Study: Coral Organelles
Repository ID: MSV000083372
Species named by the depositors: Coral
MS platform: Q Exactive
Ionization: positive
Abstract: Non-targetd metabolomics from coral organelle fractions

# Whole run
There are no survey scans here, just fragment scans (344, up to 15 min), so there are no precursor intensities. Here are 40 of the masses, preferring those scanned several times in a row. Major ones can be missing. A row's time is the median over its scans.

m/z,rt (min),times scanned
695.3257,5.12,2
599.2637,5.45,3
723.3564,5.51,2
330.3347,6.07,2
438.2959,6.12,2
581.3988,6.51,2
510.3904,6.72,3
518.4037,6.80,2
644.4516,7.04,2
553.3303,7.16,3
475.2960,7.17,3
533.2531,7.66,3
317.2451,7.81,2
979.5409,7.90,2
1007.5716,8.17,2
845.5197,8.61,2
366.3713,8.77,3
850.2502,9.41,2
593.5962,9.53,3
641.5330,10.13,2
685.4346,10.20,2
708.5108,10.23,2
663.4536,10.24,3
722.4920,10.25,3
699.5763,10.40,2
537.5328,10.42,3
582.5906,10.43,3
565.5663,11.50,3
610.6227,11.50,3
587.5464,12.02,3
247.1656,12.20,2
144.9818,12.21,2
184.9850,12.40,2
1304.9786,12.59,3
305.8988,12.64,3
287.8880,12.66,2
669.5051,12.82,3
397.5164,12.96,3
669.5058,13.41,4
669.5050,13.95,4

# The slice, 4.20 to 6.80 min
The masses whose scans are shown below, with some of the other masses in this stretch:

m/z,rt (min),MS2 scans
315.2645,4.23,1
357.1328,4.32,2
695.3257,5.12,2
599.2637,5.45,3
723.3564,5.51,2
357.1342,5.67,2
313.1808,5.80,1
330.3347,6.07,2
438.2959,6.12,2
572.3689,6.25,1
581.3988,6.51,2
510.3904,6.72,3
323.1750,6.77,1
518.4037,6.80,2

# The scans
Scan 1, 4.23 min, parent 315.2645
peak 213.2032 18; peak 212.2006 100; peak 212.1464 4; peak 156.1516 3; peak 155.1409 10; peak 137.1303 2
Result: Candidate ion formulas, none certain: C17H35N2O3+, score 0.16.

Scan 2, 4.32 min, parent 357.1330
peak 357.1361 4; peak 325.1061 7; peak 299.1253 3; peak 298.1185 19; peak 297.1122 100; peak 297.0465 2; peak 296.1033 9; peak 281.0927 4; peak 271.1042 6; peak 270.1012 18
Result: Mass differences fit C2H4O2 to 297.1122. Candidate ion formulas, none certain: C12H25N2O8S+, score 0.13.

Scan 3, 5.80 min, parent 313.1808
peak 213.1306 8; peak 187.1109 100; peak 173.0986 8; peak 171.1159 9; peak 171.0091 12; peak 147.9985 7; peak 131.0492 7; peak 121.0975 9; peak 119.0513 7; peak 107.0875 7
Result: Ion formula probably C20H25O3+.
Peaks:
  m/z 131.0492 C9H7O+
  m/z 187.1109 C13H15O+
Chance of each structure for C20H24O3 [M+H]+:
  CCC1(CC=C2CCCc3cc(OC)ccc32)C(=O)CCC1=O (0.35)
  none of these (0.65)

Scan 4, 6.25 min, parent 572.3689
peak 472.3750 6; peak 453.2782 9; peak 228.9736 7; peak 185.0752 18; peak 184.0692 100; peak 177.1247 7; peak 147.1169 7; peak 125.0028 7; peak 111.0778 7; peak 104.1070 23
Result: Ion formula C28H56NNaO7P+; adduct and structure open. This ion alone may not settle the call.

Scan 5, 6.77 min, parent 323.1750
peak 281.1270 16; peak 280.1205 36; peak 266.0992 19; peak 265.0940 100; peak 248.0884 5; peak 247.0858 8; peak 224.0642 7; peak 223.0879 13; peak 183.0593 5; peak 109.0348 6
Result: Ion formula probably C20H23N2O2+. A better scan would help confirm this. Some main peaks are unassigned, so the spectrum may be mixed.

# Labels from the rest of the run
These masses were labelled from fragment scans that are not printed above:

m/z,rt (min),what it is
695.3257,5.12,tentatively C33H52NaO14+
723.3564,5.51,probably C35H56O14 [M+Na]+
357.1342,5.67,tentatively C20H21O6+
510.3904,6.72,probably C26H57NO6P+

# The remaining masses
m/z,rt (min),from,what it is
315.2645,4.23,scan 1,not assigned
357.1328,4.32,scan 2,not assigned
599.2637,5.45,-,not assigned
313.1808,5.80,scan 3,tentatively C20H25O3+
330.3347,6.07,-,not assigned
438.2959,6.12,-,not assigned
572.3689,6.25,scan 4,probably C28H56NNaO7P+
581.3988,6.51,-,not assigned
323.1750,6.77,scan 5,tentatively C20H23N2O2+ (the spectrum may be mixed)
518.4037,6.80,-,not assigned